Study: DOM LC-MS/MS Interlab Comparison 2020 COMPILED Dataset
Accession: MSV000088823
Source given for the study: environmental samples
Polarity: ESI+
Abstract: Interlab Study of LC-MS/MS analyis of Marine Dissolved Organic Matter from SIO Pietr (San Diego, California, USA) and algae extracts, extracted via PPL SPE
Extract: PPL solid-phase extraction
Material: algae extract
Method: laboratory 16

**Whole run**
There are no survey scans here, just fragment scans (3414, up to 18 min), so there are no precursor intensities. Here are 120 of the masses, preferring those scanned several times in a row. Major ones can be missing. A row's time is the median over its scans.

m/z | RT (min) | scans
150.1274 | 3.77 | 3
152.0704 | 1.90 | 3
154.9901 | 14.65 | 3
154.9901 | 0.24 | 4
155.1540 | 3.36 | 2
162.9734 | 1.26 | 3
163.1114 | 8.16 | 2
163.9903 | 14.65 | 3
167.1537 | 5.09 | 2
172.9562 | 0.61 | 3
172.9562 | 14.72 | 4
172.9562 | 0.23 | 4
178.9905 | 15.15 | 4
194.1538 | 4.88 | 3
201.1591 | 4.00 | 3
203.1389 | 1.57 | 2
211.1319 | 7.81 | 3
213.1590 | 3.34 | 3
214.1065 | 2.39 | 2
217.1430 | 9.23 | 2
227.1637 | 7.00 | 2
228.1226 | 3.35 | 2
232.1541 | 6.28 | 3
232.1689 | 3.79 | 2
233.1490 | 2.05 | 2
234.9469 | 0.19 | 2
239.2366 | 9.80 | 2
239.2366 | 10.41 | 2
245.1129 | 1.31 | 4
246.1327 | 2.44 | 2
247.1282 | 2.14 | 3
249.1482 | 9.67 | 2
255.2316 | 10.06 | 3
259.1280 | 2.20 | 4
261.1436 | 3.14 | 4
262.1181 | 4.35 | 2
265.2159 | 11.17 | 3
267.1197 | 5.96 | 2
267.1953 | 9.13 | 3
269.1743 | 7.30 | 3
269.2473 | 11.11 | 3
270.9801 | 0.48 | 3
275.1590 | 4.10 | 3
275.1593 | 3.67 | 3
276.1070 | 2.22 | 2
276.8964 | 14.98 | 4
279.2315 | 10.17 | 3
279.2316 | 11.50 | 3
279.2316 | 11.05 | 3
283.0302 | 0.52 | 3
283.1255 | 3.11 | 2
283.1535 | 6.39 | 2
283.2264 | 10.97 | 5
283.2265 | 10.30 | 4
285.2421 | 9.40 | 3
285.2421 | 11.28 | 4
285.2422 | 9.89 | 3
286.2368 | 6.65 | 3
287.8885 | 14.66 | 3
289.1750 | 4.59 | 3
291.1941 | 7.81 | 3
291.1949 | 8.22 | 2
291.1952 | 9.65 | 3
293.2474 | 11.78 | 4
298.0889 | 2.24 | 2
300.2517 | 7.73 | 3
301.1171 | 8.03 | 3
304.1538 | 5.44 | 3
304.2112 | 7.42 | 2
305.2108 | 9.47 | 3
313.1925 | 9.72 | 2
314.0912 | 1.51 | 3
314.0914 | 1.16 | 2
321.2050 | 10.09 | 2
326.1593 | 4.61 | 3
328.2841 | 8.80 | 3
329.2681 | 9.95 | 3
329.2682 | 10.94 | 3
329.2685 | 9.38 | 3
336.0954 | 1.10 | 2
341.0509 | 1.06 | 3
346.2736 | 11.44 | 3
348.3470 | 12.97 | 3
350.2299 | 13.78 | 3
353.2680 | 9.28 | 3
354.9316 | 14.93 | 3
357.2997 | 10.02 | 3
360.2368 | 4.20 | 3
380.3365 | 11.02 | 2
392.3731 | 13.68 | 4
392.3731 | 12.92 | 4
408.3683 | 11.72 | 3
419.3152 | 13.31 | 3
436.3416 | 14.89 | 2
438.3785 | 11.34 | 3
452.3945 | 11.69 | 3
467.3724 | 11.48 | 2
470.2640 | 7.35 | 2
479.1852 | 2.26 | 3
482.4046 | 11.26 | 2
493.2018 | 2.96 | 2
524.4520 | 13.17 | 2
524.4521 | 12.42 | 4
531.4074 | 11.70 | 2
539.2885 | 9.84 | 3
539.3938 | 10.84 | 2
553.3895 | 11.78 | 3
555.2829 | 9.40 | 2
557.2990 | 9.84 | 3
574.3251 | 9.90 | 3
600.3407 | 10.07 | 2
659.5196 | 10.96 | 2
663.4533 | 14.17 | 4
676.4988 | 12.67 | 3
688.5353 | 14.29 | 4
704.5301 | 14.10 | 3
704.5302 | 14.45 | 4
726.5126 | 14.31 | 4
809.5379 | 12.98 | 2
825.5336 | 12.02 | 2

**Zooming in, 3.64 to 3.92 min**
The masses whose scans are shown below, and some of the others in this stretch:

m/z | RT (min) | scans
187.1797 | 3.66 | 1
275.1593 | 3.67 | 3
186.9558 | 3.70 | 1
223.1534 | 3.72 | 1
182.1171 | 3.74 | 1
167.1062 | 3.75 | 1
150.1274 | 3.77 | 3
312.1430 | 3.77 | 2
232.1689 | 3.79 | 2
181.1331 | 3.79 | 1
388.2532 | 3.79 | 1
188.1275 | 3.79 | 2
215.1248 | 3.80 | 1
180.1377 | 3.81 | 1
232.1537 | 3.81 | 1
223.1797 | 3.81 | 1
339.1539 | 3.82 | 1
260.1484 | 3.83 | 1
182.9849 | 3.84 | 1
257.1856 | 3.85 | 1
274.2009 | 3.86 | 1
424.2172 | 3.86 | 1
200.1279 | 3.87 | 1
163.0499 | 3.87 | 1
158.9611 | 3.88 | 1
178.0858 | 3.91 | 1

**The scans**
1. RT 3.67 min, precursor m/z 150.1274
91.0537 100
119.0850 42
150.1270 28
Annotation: The ion is C10H16N+. (p = 1.00). Class: Benzene and substituted derivatives.
Annotated peaks: 150.1270 precursor | 119.0850 C9H11+ loss of CH5N | 91.0537 C7H7+ loss of C3H9N

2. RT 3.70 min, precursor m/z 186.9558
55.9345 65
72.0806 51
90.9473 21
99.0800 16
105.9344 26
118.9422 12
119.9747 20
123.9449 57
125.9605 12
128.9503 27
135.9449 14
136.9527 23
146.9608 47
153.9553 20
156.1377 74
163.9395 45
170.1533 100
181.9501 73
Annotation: Reads as inorganic or metal-containing ion. (p = 0.80)

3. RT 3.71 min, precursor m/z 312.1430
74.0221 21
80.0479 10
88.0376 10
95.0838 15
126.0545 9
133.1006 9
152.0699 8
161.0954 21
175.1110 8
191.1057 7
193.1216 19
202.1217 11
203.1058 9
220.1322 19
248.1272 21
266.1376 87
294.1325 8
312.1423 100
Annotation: Putatively 3-Pyrrolidineacetic acid, 2-carboxy-4-[(1Z,3E,5R)-5-carboxy-1-methyl-1,3-hexadien-1-yl]-, (2S,3S,4S)- (C15H21NO6, [M+H]+): CC(=CC=CC(C)C(=O)O)C1CNC(C(=O)O)C1CC(=O)O. Belongs to Organic acids and derivatives > Carboxylic acids and derivatives.
Annotated peaks: 312.1423 precursor | 294.1325 C15H20NO5+ loss of H2O | 266.1376 C14H20NO4+ loss of CH2O2 | 248.1272 C14H18NO3+ loss of CH2O2 + H2O | 220.1322 C13H18NO2+ loss of C2H4O4 | 203.1058 C13H15O2+ | 202.1217 C13H16NO+ | 193.1216 C12H17O2+ | 191.1057 C12H15O2+ | 175.1110 C12H15O+ | 161.0954 C11H13O+ | 152.0699 C8H10NO2+ | 133.1006 C10H13+ | 126.0545 C6H8NO2+

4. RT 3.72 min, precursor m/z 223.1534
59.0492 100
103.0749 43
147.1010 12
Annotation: [M+H]+ of C10H22O5; best candidate, uncertain: Tetraglyme, COCCOCCOCCOCCOC. (p = 0.64). Class: Organooxygen compounds.
Annotated peaks: 147.1010 C7H15O3+ loss of C3H8O2 | 103.0749 C5H11O2+ | 59.0492 C3H7O+
Chance of each structure for C10H22O5 [M+H]+: 0.64 Tetraglyme, COCCOCCOCCOCCOC | 0.36 none of these

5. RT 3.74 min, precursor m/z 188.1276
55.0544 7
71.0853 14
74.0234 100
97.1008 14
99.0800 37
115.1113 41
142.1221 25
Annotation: [M+H]+ of C9H17NO3; best candidate, uncertain: 2-amino-4-oxononanoic acid, CCCCCC(=O)CC(N)C(=O)O. (p = 0.70). Class: Carboxylic acids and derivatives.
Annotated peaks: 142.1221 C8H16NO+ loss of CH2O2 | 115.1113 C7H15O+ loss of C2H3NO2 | 99.0800 C6H11O+ loss of C3H7NO2 | 97.1008 C7H13+ loss of C2H5NO3 | 74.0234 C2H4NO2+ | 71.0853 C5H11+ | 55.0544 C4H7+
Chance of each structure for C9H17NO3 [M+H]+: 0.70 2-amino-4-oxononanoic acid, CCCCCC(=O)CC(N)C(=O)O | 0.30 none of these

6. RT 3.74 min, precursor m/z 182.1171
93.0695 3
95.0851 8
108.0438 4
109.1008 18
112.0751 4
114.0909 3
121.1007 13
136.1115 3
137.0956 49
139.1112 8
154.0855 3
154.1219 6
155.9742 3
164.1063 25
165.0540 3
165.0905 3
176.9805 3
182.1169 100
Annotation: The ion is C10H16NO2+. (p = 1.00).
Annotated peaks: 182.1169 precursor | 165.0905 C10H13O2+ loss of NH3 | 164.1063 C10H14NO+ loss of H2O | 154.1219 C9H16NO+ loss of CO | 154.0855 C8H12NO2+ loss of C2H4 | 139.1112 C9H15O+ loss of HNCO | 137.0956 C9H13O+ loss of CH3NO | 136.1115 C9H14N+ loss of CH2O2 | 121.1007 C9H13+ loss of CH3NO2 | 114.0909 C6H12NO+ loss of C4H4O | 112.0751 C6H10NO+ loss of C4H6O | 109.1008 C8H13+ loss of C2H3NO2 | 108.0438 C6H6NO+ loss of C4H10O | 95.0851 C7H11+ loss of C3H5NO2 | 93.0695 C7H9+ loss of C3H7NO2

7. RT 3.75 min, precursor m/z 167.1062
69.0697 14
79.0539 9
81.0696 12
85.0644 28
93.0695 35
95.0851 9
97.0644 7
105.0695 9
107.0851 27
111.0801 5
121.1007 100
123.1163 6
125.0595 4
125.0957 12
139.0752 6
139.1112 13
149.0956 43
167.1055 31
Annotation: C10H15O2+; most likely C10H14O2 as [M+H]+. No structure assigned. (p = 0.78).
Annotated peaks: 167.1055 precursor | 149.0956 C10H13O+ loss of H2O | 139.1112 C9H15O+ loss of CO | 139.0752 C8H11O2+ loss of C2H4 | 125.0957 C8H13O+ loss of C2H2O | 125.0595 C7H9O2+ loss of C3H6 | 123.1163 C9H15+ loss of CO2 | 121.1007 C9H13+ loss of CH2O2 | 111.0801 C7H11O+ loss of C3H4O | 107.0851 C8H11+ loss of C2H4O2 | 105.0695 C8H9+ loss of C2H6O2 | 97.0644 C6H9O+ loss of C4H6O | 95.0851 C7H11+ loss of C3H4O2 | 93.0695 C7H9+ loss of C3H6O2 | 85.0644 C5H9O+ loss of C5H6O | 81.0696 C6H9+ loss of C4H6O2 | 79.0539 C6H7+ loss of C4H8O2 | 69.0697 C5H9+ loss of C5H6O2

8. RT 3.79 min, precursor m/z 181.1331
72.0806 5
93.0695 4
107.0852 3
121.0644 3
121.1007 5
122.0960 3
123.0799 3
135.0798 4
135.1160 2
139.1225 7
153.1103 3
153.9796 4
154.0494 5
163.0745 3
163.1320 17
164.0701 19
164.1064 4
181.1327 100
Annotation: C10H17N2O+; most likely C10H16N2O as [M+H]+. No structure assigned.

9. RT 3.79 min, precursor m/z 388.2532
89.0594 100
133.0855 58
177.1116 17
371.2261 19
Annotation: Best structure, with high confidence: Octaethylene glycol, OCCOCCOCCOCCOCCOCCOCCOCCO (C16H34O9, [M+NH4]+). (p = 0.91). Class: Organooxygen compounds.
Annotated peaks: 371.2261 C16H35O9+ loss of NH3 | 177.1116 C8H17O4+ | 133.0855 C6H13O3+ | 89.0594 C4H9O2+
Chance of each structure for C16H34O9 [M+NH4]+: 0.91 Octaethylene glycol, OCCOCCOCCOCCOCCOCCOCCOCCO | 0.09 none of these

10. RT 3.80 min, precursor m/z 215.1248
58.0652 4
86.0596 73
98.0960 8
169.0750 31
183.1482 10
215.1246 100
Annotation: Tentative composition C9H20NaO4+. This ion alone may not settle the call.

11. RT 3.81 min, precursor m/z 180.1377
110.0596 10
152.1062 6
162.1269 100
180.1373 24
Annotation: The ion is C11H18NO+. (p = 1.00).
Annotated peaks: 180.1373 precursor | 162.1269 C11H16N+ loss of H2O | 152.1062 C9H14NO+ loss of C2H4 | 110.0596 C6H8NO+ loss of C5H10

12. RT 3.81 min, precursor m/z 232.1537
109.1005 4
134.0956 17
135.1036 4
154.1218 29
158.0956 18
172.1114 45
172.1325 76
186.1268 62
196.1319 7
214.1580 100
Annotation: The ion is C11H22NO4+.

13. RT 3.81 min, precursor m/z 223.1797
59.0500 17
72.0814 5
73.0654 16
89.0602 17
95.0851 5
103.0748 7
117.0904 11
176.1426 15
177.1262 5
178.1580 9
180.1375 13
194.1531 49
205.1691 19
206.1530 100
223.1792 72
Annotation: C13H23N2O+; most likely C13H22N2O as [M+H]+. No structure assigned. (p = 0.78).
Annotated peaks: 223.1792 precursor | 206.1530 C13H20NO+ loss of NH3 | 205.1691 C13H21N2+ loss of H2O | 194.1531 C12H20NO+ loss of CH3N | 180.1375 C11H18NO+ loss of C2H5N | 178.1580 C12H20N+ loss of CH3NO | 177.1262 C12H17O+ loss of CH6N2 | 176.1426 C12H18N+ loss of CH5NO | 95.0851 C7H11+ | 73.0654 C4H9O+ | 72.0814 C4H10N+ | 59.0500 C3H7O+

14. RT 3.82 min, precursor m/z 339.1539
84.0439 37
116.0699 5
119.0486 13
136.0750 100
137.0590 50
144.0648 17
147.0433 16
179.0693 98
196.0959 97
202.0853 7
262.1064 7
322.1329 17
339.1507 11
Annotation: The ion is C16H23N2O6+. (p = 1.00). Class: Carboxylic acids and derivatives.
Annotated peaks: 339.1507 precursor | 262.1064 C14H16NO4+ loss of C2H7NO2 | 202.0853 C12H12NO2+ | 196.0959 C10H14NO3+ | 179.0693 C10H11O3+ | 147.0433 C9H7O2+ | 144.0648 C6H10NO3+ | 137.0590 C8H9O2+ | 136.0750 C8H10NO+ | 119.0486 C8H7O+ | 116.0699 C5H10NO2+ | 84.0439 C4H6NO+

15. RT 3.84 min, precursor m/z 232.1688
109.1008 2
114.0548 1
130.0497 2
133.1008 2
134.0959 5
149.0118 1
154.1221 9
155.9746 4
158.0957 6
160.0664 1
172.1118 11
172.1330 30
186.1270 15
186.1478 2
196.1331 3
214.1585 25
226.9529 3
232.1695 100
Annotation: The ion is C15H22NO+. (p = 0.99).
Annotated peaks: 232.1695 precursor | 214.1585 C15H20N+ loss of H2O | 186.1270 C13H16N+ loss of C2H6O | 172.1118 C12H14N+ loss of C3H8O | 158.0957 C11H12N+ loss of C4H10O | 154.1221 C9H16NO+ loss of C6H6 | 134.0959 C9H12N+ loss of C6H10O | 133.1008 C10H13+ loss of C5H9NO | 109.1008 C8H13+

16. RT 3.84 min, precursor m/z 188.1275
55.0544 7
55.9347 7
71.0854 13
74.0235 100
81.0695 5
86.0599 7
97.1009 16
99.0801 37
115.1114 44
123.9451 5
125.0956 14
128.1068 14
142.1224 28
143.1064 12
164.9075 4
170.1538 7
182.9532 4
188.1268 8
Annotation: C9H18NO3+; most likely C9H17NO3 as [M+H]+. No structure assigned. (p = 0.94). Class: Carboxylic acids and derivatives.
Annotated peaks: 188.1268 precursor | 143.1064 C8H15O2+ loss of CH3NO | 142.1224 C8H16NO+ loss of CH2O2 | 128.1068 C7H14NO+ loss of C2H4O2 | 125.0956 C8H13O+ loss of CH5NO2 | 115.1114 C7H15O+ loss of C2H3NO2 | 99.0801 C6H11O+ loss of C3H7NO2 | 97.1009 C7H13+ loss of C2H5NO3 | 86.0599 C4H8NO+ | 81.0695 C6H9+ | 74.0235 C2H4NO2+ | 71.0854 C5H11+ | 55.0544 C4H7+
Chance of each structure for C9H17NO3 [M+H]+: 0.31 2-amino-4-oxononanoic acid, CCCCCC(=O)CC(N)C(=O)O | 0.69 none of these

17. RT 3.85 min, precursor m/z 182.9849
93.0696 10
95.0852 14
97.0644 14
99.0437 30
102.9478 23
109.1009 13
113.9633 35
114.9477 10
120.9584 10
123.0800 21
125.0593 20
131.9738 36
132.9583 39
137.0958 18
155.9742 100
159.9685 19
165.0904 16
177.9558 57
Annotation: Reads as inorganic or metal-containing ion. (p = 0.80)

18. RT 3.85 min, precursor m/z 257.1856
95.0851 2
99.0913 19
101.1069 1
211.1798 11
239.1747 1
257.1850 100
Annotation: The ion is C13H25N2O3+. (p = 0.97). Class: Carboxylic acids and derivatives.
Annotated peaks: 257.1850 precursor | 239.1747 C13H23N2O2+ loss of H2O | 211.1798 C12H23N2O+ loss of CH2O2 | 101.1069 C5H13N2+ | 99.0913 C5H11N2+ | 95.0851 C7H11+

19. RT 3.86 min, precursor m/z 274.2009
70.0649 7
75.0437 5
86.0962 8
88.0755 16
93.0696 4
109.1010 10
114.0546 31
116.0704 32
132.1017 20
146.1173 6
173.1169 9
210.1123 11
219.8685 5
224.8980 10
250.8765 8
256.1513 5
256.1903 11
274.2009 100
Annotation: C14H28NO4+; most likely C14H27NO4 as [M+H]+. No structure assigned. (p = 0.72).
Annotated peaks: 274.2009 precursor | 256.1903 C14H26NO3+ loss of H2O | 173.1169 C9H17O3+ | 146.1173 C7H16NO2+ | 132.1017 C6H14NO2+ | 116.0704 C5H10NO2+ | 114.0546 C5H8NO2+ | 109.1010 C8H13+ | 93.0696 C7H9+ | 88.0755 C4H10NO+ | 86.0962 C5H12N+ | 75.0437 C3H7O2+ | 70.0649 C4H8N+

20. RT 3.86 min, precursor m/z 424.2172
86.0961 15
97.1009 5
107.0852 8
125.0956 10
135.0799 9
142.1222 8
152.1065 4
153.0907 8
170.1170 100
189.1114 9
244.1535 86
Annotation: C18H34NO10+; most likely C18H33NO10 as [M+H]+. No structure assigned. (p = 0.96). Class: Fatty Acyls.
Annotated peaks: 244.1535 C12H22NO4+ | 189.1114 C9H17O4+ | 170.1170 C9H16NO2+ | 153.0907 C9H13O2+ | 152.1065 C9H14NO+ | 142.1222 C8H16NO+ | 135.0799 C9H11O+ | 125.0956 C8H13O+ | 107.0852 C8H11+ | 97.1009 C7H13+ | 86.0961 C5H12N+

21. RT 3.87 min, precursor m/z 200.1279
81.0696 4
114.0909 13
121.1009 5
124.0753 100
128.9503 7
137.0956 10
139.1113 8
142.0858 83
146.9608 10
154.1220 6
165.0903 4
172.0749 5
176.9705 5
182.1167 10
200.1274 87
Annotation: The ion is C10H18NO3+. (p = 0.99).
Annotated peaks: 200.1274 precursor | 182.1167 C10H16NO2+ loss of H2O | 165.0903 C10H13O2+ loss of H2O + NH3 | 154.1220 C9H16NO+ loss of CH2O2 | 142.0858 C7H12NO2+ loss of C3H6O | 139.1113 C9H15O+ loss of CH3NO2 | 137.0956 C9H13O+ loss of CH5NO2 | 124.0753 C7H10NO+ loss of C3H8O2 | 121.1009 C9H13+ loss of CH5NO3 | 114.0909 C6H12NO+ loss of C4H6O2 | 81.0696 C6H9+

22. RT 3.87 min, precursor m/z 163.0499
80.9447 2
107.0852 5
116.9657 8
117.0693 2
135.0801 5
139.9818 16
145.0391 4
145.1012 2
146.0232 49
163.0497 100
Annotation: [M+H]+ of C8H6N2O2; best candidate, uncertain: Benzoyleneurea, Oc1nc(O)c2ccccc2n1. (p = 0.65). Class: Diazanaphthalenes.
Annotated peaks: 163.0497 precursor | 145.0391 C8H5N2O+ loss of H2O
Chance of each structure for C8H6N2O2 [M+H]+: 0.65 Benzoyleneurea, Oc1nc(O)c2ccccc2n1 | 0.35 none of these

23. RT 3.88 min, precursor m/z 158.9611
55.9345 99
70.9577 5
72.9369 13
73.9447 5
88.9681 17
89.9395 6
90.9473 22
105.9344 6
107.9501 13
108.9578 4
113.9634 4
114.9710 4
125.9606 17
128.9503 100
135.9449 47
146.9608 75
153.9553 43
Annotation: Reads as inorganic or metal-containing ion. (p = 0.80)

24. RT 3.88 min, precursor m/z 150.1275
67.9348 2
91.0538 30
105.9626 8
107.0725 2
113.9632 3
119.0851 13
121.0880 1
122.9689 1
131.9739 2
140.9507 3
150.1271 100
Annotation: The ion is C10H16N+. (p = 0.98). Class: Benzene and substituted derivatives. A better scan would help confirm this.
Annotated peaks: 150.1271 precursor | 119.0851 C9H11+ loss of CH5N | 91.0538 C7H7+ loss of C3H9N

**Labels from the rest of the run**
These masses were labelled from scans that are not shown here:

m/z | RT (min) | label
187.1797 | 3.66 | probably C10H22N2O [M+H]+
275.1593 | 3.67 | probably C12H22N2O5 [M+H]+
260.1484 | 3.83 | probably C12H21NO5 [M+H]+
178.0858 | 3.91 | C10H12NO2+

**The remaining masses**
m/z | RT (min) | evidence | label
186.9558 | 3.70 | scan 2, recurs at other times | probably an inorganic or metal-containing ion (perhaps background, or a peak's tail)
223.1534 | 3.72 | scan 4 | tentatively Tetraglyme, C10H22O5 [M+H]+, usually a lab contaminant
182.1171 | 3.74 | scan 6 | C10H16NO2+
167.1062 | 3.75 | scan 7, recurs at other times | probably C10H14O2 [M+H]+ (perhaps background, or a peak's tail)
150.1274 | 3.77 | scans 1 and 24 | C10H16N+
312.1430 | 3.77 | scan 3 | putatively 3-Pyrrolidineacetic acid, 2-carboxy-4-[(1Z,3E,5R)-5-carboxy-1-methyl-1,3-hexadien-1-yl]-, (2S,3S,4S)-, C15H21NO6 [M+H]+
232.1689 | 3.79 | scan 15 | C15H22NO+
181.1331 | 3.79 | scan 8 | probably C10H16N2O [M+H]+
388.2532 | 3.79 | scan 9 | Octaethylene glycol, C16H34O9 [M+NH4]+, usually a lab contaminant
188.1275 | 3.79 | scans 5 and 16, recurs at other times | tentatively 2-amino-4-oxononanoic acid, C9H17NO3 [M+H]+ (perhaps background, or a peak's tail)
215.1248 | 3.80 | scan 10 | tentatively C9H20NaO4+
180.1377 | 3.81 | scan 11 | C11H18NO+
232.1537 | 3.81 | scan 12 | probably C11H22NO4+
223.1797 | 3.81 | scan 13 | probably C13H22N2O [M+H]+
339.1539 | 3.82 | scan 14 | C16H23N2O6+
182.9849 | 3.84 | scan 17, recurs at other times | probably an inorganic or metal-containing ion (perhaps background, or a peak's tail)
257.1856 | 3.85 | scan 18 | C13H25N2O3+
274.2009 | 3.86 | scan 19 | probably C14H27NO4 [M+H]+
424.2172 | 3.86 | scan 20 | probably C18H33NO10 [M+H]+
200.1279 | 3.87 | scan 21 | C10H18NO3+
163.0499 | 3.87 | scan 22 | tentatively Benzoyleneurea, C8H6N2O2 [M+H]+
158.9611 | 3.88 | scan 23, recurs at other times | probably an inorganic or metal-containing ion (perhaps background, or a peak's tail)